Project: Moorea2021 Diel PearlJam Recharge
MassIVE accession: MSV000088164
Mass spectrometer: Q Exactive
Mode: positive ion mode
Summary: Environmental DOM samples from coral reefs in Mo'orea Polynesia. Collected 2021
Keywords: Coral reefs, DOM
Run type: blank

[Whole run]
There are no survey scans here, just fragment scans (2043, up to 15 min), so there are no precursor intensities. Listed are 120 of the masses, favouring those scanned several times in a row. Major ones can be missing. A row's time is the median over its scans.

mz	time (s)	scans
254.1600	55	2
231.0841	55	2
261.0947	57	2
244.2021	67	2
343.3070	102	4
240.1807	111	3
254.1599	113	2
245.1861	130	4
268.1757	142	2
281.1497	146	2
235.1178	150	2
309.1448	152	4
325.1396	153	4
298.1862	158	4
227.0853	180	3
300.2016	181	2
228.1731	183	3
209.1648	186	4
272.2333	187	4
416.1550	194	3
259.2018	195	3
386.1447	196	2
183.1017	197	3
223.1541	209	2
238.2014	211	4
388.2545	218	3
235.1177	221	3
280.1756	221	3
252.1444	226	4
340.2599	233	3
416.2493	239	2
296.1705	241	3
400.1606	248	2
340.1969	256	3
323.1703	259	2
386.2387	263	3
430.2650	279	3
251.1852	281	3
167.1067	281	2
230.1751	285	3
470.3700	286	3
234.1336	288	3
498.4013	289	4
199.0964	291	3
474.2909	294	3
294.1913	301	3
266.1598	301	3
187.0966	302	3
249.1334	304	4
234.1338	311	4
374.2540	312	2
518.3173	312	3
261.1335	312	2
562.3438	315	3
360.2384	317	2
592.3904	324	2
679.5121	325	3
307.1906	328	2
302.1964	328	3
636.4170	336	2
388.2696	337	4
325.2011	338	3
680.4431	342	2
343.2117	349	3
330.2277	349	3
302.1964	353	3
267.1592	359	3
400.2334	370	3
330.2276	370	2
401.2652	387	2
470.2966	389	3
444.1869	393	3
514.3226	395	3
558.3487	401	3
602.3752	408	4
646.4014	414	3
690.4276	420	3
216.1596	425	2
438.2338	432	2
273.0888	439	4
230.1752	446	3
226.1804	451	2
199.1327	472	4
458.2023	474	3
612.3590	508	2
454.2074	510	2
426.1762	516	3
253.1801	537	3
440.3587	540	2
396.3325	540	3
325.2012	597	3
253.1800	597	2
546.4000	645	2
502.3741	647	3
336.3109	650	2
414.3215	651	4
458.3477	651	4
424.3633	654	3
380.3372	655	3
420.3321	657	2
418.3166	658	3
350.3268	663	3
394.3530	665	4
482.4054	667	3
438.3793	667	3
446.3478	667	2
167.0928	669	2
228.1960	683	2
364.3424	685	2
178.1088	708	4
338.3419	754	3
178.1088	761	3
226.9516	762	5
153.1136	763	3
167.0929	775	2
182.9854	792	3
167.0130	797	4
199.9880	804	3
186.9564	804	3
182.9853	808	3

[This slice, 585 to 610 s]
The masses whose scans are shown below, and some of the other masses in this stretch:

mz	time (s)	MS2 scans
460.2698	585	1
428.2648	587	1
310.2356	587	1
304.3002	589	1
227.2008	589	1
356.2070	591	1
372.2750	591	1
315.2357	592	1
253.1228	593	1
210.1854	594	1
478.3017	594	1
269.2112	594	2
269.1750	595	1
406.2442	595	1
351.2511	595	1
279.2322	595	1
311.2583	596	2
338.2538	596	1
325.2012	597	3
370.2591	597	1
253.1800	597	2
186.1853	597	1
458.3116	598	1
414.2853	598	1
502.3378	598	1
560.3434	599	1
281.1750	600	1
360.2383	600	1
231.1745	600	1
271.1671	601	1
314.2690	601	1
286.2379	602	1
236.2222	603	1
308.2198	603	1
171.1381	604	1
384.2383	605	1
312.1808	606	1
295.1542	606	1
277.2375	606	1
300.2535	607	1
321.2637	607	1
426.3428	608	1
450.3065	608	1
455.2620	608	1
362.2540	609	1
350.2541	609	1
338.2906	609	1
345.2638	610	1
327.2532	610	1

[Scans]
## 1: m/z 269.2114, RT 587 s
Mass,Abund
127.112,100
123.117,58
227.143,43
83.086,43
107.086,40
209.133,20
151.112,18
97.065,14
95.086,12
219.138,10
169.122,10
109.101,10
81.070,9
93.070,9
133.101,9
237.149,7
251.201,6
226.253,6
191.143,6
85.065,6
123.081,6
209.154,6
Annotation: Composition C16H29O3+; not identified further.
Peaks: m/z 81.070 C6H9+ | m/z 83.086 C6H11+ | m/z 85.065 C5H9O+ | m/z 93.070 C7H9+ | m/z 95.086 C7H11+ | m/z 97.065 C6H9O+ | m/z 107.086 C8H11+ | m/z 109.101 C8H13+ | m/z 123.081 C8H11O+ | m/z 123.117 C9H15+ | m/z 127.112 C8H15O+ | m/z 133.101 C10H13+ | m/z 151.112 C10H15O+ | m/z 169.122 C10H17O2+ | m/z 191.143 C13H19O+ | m/z 209.154 C13H21O2+ | m/z 251.201 C16H27O2+

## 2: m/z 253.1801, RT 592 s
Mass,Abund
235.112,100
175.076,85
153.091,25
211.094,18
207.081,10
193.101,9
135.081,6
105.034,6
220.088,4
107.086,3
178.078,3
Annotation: Composition C15H25O3+; not identified further. This scan alone may not settle the call.

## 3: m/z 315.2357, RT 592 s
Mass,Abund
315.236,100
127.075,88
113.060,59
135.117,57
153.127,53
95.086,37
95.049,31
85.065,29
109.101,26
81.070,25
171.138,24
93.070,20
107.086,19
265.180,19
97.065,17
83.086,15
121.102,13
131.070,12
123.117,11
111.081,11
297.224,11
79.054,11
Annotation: Neutral losses: H2O to 297.224. Tentative formulas, best first: C18H35O2S+, score 0.87. Assuming C18H35O2S+: fragments: 297.224 C18H33OS+, 171.138 C10H19O2+, 153.127 C10H17O+, 135.117 C10H15+, 127.075 C7H11O2+, 123.117 C9H15+, 121.102 C9H13+, 113.060 C6H9O2+, 111.081 C7H11O+, 109.101 C8H13+, 107.086 C8H11+, 97.065 C6H9O+, 95.086 C7H11+, 95.049 C6H7O+, 93.070 C7H9+, 85.065 C5H9O+, 83.086 C6H11+, 81.070 C6H9+, 79.054 C6H7+.

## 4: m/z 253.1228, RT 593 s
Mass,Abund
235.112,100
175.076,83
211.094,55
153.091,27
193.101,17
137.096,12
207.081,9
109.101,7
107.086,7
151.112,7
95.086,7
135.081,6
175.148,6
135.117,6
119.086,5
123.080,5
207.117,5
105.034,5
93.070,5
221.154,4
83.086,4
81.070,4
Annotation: Ion C17H17O2+, likely [M+H]+ of C17H16O2; structure open.
Peaks: m/z 81.070 C6H9+ | m/z 83.086 C6H11+ | m/z 93.070 C7H9+ | m/z 95.086 C7H11+ | m/z 105.034 C7H5O+ | m/z 107.086 C8H11+ | m/z 119.086 C9H11+ | m/z 123.080 C8H11O+ | m/z 135.081 C9H11O+ | m/z 137.096 C9H13O+ | m/z 153.091 C9H13O2+ | m/z 175.076 C11H11O2+ | m/z 193.101 C15H13+ | m/z 207.081 C15H11O+ | m/z 207.117 C16H15+ | m/z 235.112 C17H15O+

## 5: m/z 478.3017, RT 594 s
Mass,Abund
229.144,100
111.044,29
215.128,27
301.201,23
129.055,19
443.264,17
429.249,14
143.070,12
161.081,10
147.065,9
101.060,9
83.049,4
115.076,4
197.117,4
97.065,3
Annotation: Ion C23H44NO9+, likely [M+NH4]+ of C23H40O9; structure open.
Peaks: m/z 83.049 C5H7O+ | m/z 101.060 C5H9O2+ | m/z 111.044 C6H7O2+ | m/z 115.076 C6H11O2+ | m/z 129.055 C6H9O3+ | m/z 143.070 C7H11O3+ | m/z 147.065 C6H11O4+ | m/z 161.081 C7H13O4+ | m/z 197.117 C11H17O3+ | m/z 215.128 C11H19O4+ | m/z 229.144 C12H21O4+ | m/z 301.201 C16H29O5+ | m/z 429.249 C22H37O8+ | m/z 443.264 C23H39O8+

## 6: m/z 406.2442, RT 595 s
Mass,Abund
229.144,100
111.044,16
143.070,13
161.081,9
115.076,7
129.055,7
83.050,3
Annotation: Ion C19H36NO8+, likely [M+NH4]+ of C19H32O8; structure open.
Peaks: m/z 111.044 C6H7O2+ | m/z 115.076 C6H11O2+ | m/z 129.055 C6H9O3+ | m/z 143.070 C7H11O3+ | m/z 161.081 C7H13O4+ | m/z 229.144 C12H21O4+
Structure candidates for C19H32O8 [M+NH4]+, most likely first: 12% COC(=O)CCCCC(=O)OCC(C)(C)COC(=O)CCCCC(=O)OC (in silico) | 88% other

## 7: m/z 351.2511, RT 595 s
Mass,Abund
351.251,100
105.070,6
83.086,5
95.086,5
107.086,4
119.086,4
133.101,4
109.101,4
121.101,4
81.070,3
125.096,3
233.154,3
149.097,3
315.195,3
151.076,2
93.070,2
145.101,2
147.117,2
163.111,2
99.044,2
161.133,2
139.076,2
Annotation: Tentatively the lipid FA 18:1;O2 methyl ester (C19H36O4, [M+Na]+). Another ion of the same compound would help confirm this.
Peaks: m/z 81.070 C6H9+ | m/z 83.086 C6H11+ | m/z 93.070 C7H9+ | m/z 95.086 C7H11+ | m/z 99.044 C5H7O2+ | m/z 105.070 C8H9+ | m/z 107.086 C8H11+ | m/z 109.101 C8H13+ | m/z 119.086 C9H11+ | m/z 121.101 C9H13+ | m/z 125.096 C8H13O+ | m/z 133.101 C10H13+ | m/z 139.076 C8H11O2+ | m/z 145.101 C11H13+ | m/z 147.117 C11H15+ | m/z 149.097 C10H13O+ | m/z 151.076 C9H11O2+ | m/z 161.133 C12H17+ | m/z 163.111 C11H15O+ | m/z 351.251 C19H36NaO4+ (precursor)

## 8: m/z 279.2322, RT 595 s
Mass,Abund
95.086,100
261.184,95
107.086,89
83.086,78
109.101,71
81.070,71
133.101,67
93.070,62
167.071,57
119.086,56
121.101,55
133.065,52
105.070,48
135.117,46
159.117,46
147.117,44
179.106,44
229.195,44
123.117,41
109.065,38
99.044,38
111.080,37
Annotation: Composition C18H31O2+; not identified further.
Peaks: m/z 81.070 C6H9+ | m/z 83.086 C6H11+ | m/z 93.070 C7H9+ | m/z 95.086 C7H11+ | m/z 99.044 C5H7O2+ | m/z 105.070 C8H9+ | m/z 107.086 C8H11+ | m/z 109.065 C7H9O+ | m/z 109.101 C8H13+ | m/z 111.080 C7H11O+ | m/z 119.086 C9H11+ | m/z 121.101 C9H13+ | m/z 123.117 C9H15+ | m/z 133.065 C9H9O+ | m/z 133.101 C10H13+ | m/z 135.117 C10H15+ | m/z 147.117 C11H15+ | m/z 179.106 C11H15O2+ | m/z 229.195 C17H25+

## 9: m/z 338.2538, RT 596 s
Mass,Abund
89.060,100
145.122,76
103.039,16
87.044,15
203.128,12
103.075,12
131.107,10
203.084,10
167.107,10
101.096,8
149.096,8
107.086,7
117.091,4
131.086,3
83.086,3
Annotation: Ion C16H36NO6+, likely [M+NH4]+ of C16H32O6; structure open.
Peaks: m/z 87.044 C4H7O2+ | m/z 89.060 C4H9O2+ | m/z 101.096 C6H13O+ | m/z 103.039 C4H7O3+ | m/z 103.075 C5H11O2+ | m/z 107.086 C8H11+ | m/z 117.091 C6H13O2+ | m/z 131.107 C7H15O2+ | m/z 145.122 C8H17O2+ | m/z 149.096 C10H13O+ | m/z 167.107 C10H15O2+
Structure candidates for C16H32O6 [M+NH4]+, most likely first: 46% 2-(2-butoxyethoxy)ethyl 2-(2-butoxyethoxy)acetate, CCCCOCCOCCOC(=O)COCCOCCCC | 54% other

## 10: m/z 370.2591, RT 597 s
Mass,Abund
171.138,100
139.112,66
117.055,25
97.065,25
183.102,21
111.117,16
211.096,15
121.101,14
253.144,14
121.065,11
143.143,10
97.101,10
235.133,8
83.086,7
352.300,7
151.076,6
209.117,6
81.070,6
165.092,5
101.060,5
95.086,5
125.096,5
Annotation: Composition C20H36NO5+; not identified further.
Peaks: m/z 81.070 C6H9+ | m/z 83.086 C6H11+ | m/z 95.086 C7H11+ | m/z 97.065 C6H9O+ | m/z 97.101 C7H13+ | m/z 101.060 C5H9O2+ | m/z 111.117 C8H15+ | m/z 117.055 C5H9O3+ | m/z 121.065 C8H9O+ | m/z 121.101 C9H13+ | m/z 125.096 C8H13O+ | m/z 139.112 C9H15O+ | m/z 143.143 C9H19O+ | m/z 151.076 C9H11O2+ | m/z 165.092 C10H13O2+ | m/z 171.138 C10H19O2+ | m/z 183.102 C10H15O3+ | m/z 209.117 C12H17O3+ | m/z 211.096 C11H15O4+ | m/z 253.144 C14H21O4+

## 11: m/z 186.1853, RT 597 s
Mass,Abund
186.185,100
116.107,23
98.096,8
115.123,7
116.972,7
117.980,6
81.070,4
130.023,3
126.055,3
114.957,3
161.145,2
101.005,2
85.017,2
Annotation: Ion C11H24NO+, likely [M+H]+ of C11H23NO; structure open.
Peaks: m/z 81.070 C6H9+ | m/z 98.096 C6H12N+ | m/z 116.107 C6H14NO+ | m/z 186.185 C11H24NO+ (precursor)
Structure candidates for C11H23NO [M+H]+, most likely first: 11% 4-methyl-N-(2-methylbutyl)pentanamide, CCC(C)CNC(=O)CCC(C)C | 89% other

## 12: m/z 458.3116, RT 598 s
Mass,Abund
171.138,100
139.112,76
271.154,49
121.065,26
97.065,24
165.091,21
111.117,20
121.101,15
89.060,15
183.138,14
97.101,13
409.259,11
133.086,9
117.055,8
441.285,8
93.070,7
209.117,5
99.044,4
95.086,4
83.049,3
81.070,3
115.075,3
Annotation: Ion C24H44NO7+, likely [M+NH4]+ of C24H40O7; structure open.
Peaks: m/z 93.070 C7H9+ | m/z 97.065 C6H9O+ | m/z 97.101 C7H13+ | m/z 99.044 C5H7O2+ | m/z 111.117 C8H15+ | m/z 117.055 C5H9O3+ | m/z 121.065 C8H9O+ | m/z 121.101 C9H13+ | m/z 139.112 C9H15O+ | m/z 165.091 C10H13O2+ | m/z 171.138 C10H19O2+ | m/z 183.138 C11H19O2+ | m/z 209.117 C12H17O3+ | m/z 271.154 C14H23O5+ | m/z 409.259 C23H37O6+ | m/z 441.285 C24H41O7+

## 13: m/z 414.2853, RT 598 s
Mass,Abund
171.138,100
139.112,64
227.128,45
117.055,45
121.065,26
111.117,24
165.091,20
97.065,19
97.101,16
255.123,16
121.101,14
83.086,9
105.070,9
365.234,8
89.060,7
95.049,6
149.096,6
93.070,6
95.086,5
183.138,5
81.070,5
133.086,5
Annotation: Ion C22H40NO6+, likely [M+NH4]+ of C22H36O6; structure open.
Peaks: m/z 81.070 C6H9+ | m/z 83.086 C6H11+ | m/z 93.070 C7H9+ | m/z 95.049 C6H7O+ | m/z 95.086 C7H11+ | m/z 97.065 C6H9O+ | m/z 97.101 C7H13+ | m/z 105.070 C8H9+ | m/z 111.117 C8H15+ | m/z 117.055 C5H9O3+ | m/z 121.065 C8H9O+ | m/z 121.101 C9H13+ | m/z 139.112 C9H15O+ | m/z 149.096 C10H13O+ | m/z 165.091 C10H13O2+ | m/z 171.138 C10H19O2+ | m/z 183.138 C11H19O2+ | m/z 227.128 C12H19O4+ | m/z 255.123 C13H19O5+ | m/z 365.234 C21H33O5+

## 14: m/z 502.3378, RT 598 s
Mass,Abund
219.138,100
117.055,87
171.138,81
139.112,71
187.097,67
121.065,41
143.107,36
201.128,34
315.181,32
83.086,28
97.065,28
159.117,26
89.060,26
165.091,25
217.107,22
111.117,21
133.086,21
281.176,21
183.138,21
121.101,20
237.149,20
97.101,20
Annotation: Ion C26H48NO8+, likely [M+NH4]+ of C26H44O8; structure open.
Peaks: m/z 83.086 C6H11+ | m/z 89.060 C4H9O2+ | m/z 97.065 C6H9O+ | m/z 97.101 C7H13+ | m/z 111.117 C8H15+ | m/z 117.055 C5H9O3+ | m/z 121.065 C8H9O+ | m/z 121.101 C9H13+ | m/z 133.086 C6H13O3+ | m/z 139.112 C9H15O+ | m/z 143.107 C8H15O2+ | m/z 159.117 C12H15+ | m/z 165.091 C10H13O2+ | m/z 171.138 C10H19O2+ | m/z 183.138 C11H19O2+ | m/z 187.097 C9H15O4+ | m/z 201.128 C14H17O+ | m/z 217.107 C10H17O5+ | m/z 219.138 C14H19O2+ | m/z 237.149 C14H21O3+ | m/z 281.176 C16H25O4+ | m/z 315.181 C16H27O6+

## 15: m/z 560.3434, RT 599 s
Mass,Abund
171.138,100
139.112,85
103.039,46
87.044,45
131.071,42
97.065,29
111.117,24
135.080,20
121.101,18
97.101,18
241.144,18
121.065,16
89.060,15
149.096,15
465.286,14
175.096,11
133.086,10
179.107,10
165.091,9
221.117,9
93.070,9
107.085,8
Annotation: Ion C28H50NO10+, likely [M+NH4]+ of C28H46O10; structure open.
Peaks: m/z 87.044 C4H7O2+ | m/z 89.060 C4H9O2+ | m/z 93.070 C7H9+ | m/z 97.065 C6H9O+ | m/z 97.101 C7H13+ | m/z 103.039 C4H7O3+ | m/z 107.085 C8H11+ | m/z 111.117 C8H15+ | m/z 121.065 C8H9O+ | m/z 121.101 C9H13+ | m/z 131.071 C6H11O3+ | m/z 133.086 C6H13O3+ | m/z 135.080 C9H11O+ | m/z 139.112 C9H15O+ | m/z 149.096 C10H13O+ | m/z 165.091 C10H13O2+ | m/z 171.138 C10H19O2+ | m/z 175.096 C8H15O4+ | m/z 179.107 C11H15O2+ | m/z 221.117 C13H17O3+ | m/z 241.144 C13H21O4+ | m/z 465.286 C26H41O7+

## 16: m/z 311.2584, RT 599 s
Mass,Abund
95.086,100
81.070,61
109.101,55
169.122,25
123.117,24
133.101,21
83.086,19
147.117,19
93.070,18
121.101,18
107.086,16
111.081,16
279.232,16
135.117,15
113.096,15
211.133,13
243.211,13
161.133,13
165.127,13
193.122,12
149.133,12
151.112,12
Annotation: Level 3: related to FA 20:2, with +O -CH2 (+1.9793 Da). 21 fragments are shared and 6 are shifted. That gives C19H34O3 ([M+H]+). Treat the relationship as a lead only.
Peaks: m/z 81.070 C6H9+ | m/z 83.086 C6H11+ | m/z 93.070 C7H9+ | m/z 95.086 C7H11+ | m/z 107.086 C8H11+ | m/z 109.101 C8H13+ | m/z 111.081 C7H11O+ | m/z 113.096 C7H13O+ | m/z 121.101 C9H13+ | m/z 123.117 C9H15+ | m/z 133.101 C10H13+ | m/z 135.117 C10H15+ | m/z 147.117 C11H15+ | m/z 149.133 C11H17+ | m/z 151.112 C10H15O+ | m/z 161.133 C12H17+ | m/z 165.127 C11H17O+

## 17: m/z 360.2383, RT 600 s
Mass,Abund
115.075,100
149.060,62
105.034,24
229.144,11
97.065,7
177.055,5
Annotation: Best ion formula, uncertain: C18H34NO6+.
Peaks: m/z 97.065 C6H9O+ | m/z 105.034 C7H5O+ | m/z 115.075 C6H11O2+ | m/z 149.060 C9H9O2+ | m/z 177.055 C10H9O3+ | m/z 229.144 C12H21O4+

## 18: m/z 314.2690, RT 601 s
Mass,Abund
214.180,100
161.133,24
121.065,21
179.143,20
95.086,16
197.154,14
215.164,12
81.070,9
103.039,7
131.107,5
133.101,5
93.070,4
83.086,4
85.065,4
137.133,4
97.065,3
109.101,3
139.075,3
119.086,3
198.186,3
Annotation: Composition C18H36NO3+; not identified further.
Peaks: m/z 81.070 C6H9+ | m/z 83.086 C6H11+ | m/z 93.070 C7H9+ | m/z 95.086 C7H11+ | m/z 103.039 C4H7O3+ | m/z 121.065 C8H9O+ | m/z 131.107 C7H15O2+ | m/z 133.101 C10H13+ | m/z 161.133 C12H17+ | m/z 197.154 C12H21O2+ | m/z 214.180 C12H24NO2+ | m/z 215.164 C12H23O3+

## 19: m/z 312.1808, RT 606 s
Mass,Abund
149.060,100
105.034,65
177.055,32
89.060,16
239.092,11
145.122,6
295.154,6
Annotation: Composition C16H26NO5+; not identified further. Class: Benzene and substituted derivatives.
Peaks: m/z 89.060 C4H9O2+ | m/z 105.034 C7H5O+ | m/z 145.122 C8H17O2+ | m/z 149.060 C9H9O2+ | m/z 239.092 C12H15O5+ | m/z 295.154 C16H23O5+

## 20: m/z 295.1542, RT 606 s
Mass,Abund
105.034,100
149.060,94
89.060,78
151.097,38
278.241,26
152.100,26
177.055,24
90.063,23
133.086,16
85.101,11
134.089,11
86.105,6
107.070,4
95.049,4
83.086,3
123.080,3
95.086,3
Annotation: Tentatively 2-(2-butoxyethoxy)ethyl 2-oxo-2-phenylacetate, CCCCOCCOCCOC(=O)C(=O)c1ccccc1 or a related isomer (C16H22O5, [M+H]+). Class: Benzene and substituted derivatives.
Peaks: m/z 85.101 C6H13+ | m/z 89.060 C4H9O2+ | m/z 105.034 C7H5O+ | m/z 133.086 C6H13O3+ | m/z 149.060 C9H9O2+ | m/z 151.097 C6H15O4+ | m/z 177.055 C10H9O3+
Structure candidates for C16H22O5 [M+H]+, most likely first: 35% 2-(2-butoxyethoxy)ethyl 2-oxo-2-phenylacetate, CCCCOCCOCCOC(=O)C(=O)c1ccccc1 | 65% other

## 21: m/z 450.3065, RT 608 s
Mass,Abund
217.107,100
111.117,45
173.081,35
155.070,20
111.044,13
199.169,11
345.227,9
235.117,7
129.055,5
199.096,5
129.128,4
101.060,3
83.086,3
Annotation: Ion C22H44NO8+, likely [M+NH4]+ of C22H40O8; structure open.
Peaks: m/z 111.044 C6H7O2+ | m/z 111.117 C8H15+ | m/z 129.055 C6H9O3+ | m/z 129.128 C8H17O+ | m/z 155.070 C8H11O3+ | m/z 173.081 C8H13O4+ | m/z 199.096 C10H15O4+ | m/z 199.169 C12H23O2+ | m/z 217.107 C10H17O5+ | m/z 235.117 C10H19O6+ | m/z 345.227 C18H33O6+

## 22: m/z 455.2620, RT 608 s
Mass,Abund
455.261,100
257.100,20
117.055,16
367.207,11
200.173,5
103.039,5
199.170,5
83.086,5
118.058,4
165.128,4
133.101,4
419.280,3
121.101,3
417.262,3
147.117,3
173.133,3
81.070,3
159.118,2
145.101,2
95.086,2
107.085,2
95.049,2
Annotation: Comes out with scan 21, and the two masses fit one molecule, C22H40O8, as [M+NH4]+ there and [M+Na]+ here. That would make the ion C22H40NaO8+.
Peaks: m/z 81.070 C6H9+ | m/z 83.086 C6H11+ | m/z 95.049 C6H7O+ | m/z 95.086 C7H11+ | m/z 103.039 C4H7O3+ | m/z 107.085 C8H11+ | m/z 117.055 C5H9O3+ | m/z 121.101 C9H13+ | m/z 133.101 C10H13+ | m/z 145.101 C11H13+ | m/z 147.117 C11H15+ | m/z 159.118 C12H15+ | m/z 165.128 C11H17O+ | m/z 173.133 C13H17+ | m/z 199.170 C12H23O2+ | m/z 257.100 C10H18NaO6+ | m/z 455.261 C22H40NaO8+ (precursor)

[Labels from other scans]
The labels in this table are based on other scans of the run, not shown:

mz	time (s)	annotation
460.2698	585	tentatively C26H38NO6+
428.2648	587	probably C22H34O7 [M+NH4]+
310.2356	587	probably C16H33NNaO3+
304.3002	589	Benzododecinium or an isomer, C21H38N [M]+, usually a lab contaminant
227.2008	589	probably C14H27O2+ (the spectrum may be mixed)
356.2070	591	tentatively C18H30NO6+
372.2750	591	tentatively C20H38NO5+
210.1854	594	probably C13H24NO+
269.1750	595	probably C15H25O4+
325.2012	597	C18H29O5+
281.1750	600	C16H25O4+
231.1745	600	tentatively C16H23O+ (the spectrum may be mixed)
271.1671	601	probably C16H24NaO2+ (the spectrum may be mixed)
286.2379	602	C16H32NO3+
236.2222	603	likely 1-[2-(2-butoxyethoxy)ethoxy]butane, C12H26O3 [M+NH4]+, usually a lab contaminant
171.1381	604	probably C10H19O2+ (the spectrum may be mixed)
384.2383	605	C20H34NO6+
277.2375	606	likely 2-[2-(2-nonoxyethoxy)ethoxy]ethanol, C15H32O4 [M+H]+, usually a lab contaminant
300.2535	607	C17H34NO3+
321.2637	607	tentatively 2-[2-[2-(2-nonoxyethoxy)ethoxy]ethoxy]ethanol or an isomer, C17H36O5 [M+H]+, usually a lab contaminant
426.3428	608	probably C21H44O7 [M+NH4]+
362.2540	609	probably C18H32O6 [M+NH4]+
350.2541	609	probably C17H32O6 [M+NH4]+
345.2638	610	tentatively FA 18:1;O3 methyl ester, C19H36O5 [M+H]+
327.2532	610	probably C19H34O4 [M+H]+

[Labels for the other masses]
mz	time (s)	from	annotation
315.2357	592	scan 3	unassigned
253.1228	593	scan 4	probably C17H16O2 [M+H]+
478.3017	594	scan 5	probably C23H40O9 [M+NH4]+
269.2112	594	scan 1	C16H29O3+
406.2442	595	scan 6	probably C19H32O8 [M+NH4]+
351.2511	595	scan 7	tentatively FA 18:1;O2 methyl ester, C19H36O4 [M+Na]+
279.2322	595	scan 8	C18H31O2+
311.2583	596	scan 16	probably C19H34O3 [M+H]+
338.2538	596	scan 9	probably C16H32O6 [M+NH4]+
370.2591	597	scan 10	C20H36NO5+
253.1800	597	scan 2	probably C15H25O3+
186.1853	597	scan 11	probably C11H23NO [M+H]+
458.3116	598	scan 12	probably C24H40O7 [M+NH4]+
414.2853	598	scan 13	probably C22H36O6 [M+NH4]+
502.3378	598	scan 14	probably C26H44O8 [M+NH4]+
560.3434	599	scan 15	probably C28H46O10 [M+NH4]+
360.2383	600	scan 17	tentatively C18H34NO6+
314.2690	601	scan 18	C18H36NO3+
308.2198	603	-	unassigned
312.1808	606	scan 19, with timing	probably [M+NH4]+ of the molecule that gives 295.1542 (C16H22O5)
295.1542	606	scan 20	tentatively 2-(2-butoxyethoxy)ethyl 2-oxo-2-phenylacetate or an isomer, C16H22O5 [M+H]+
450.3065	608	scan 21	probably C22H40O8 [M+NH4]+
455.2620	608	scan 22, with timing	probably [M+Na]+ of the molecule that gives 450.3065 (C22H40O8)
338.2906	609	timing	probably [M+NH4]+ of the molecule that gives 321.2637 (C17H36O5), usually a lab contaminant

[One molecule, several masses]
- At 606 s, 2 masses probably come from one molecule, tentatively 2-(2-butoxyethoxy)ethyl 2-oxo-2-phenylacetate or an isomer (C16H22O5): 295.1542 [M+H]+ and 312.1808 [M+NH4]+.
- At 607 s, 2 masses probably come from one molecule, tentatively 2-[2-[2-(2-nonoxyethoxy)ethoxy]ethoxy]ethanol or an isomer (C17H36O5), usually a lab contaminant: 321.2637 [M+H]+ and 338.2906 [M+NH4]+.
- At 608 s, 2 masses probably come from one molecule, C22H40O8: 450.3065 [M+NH4]+ and 455.2620 [M+Na]+.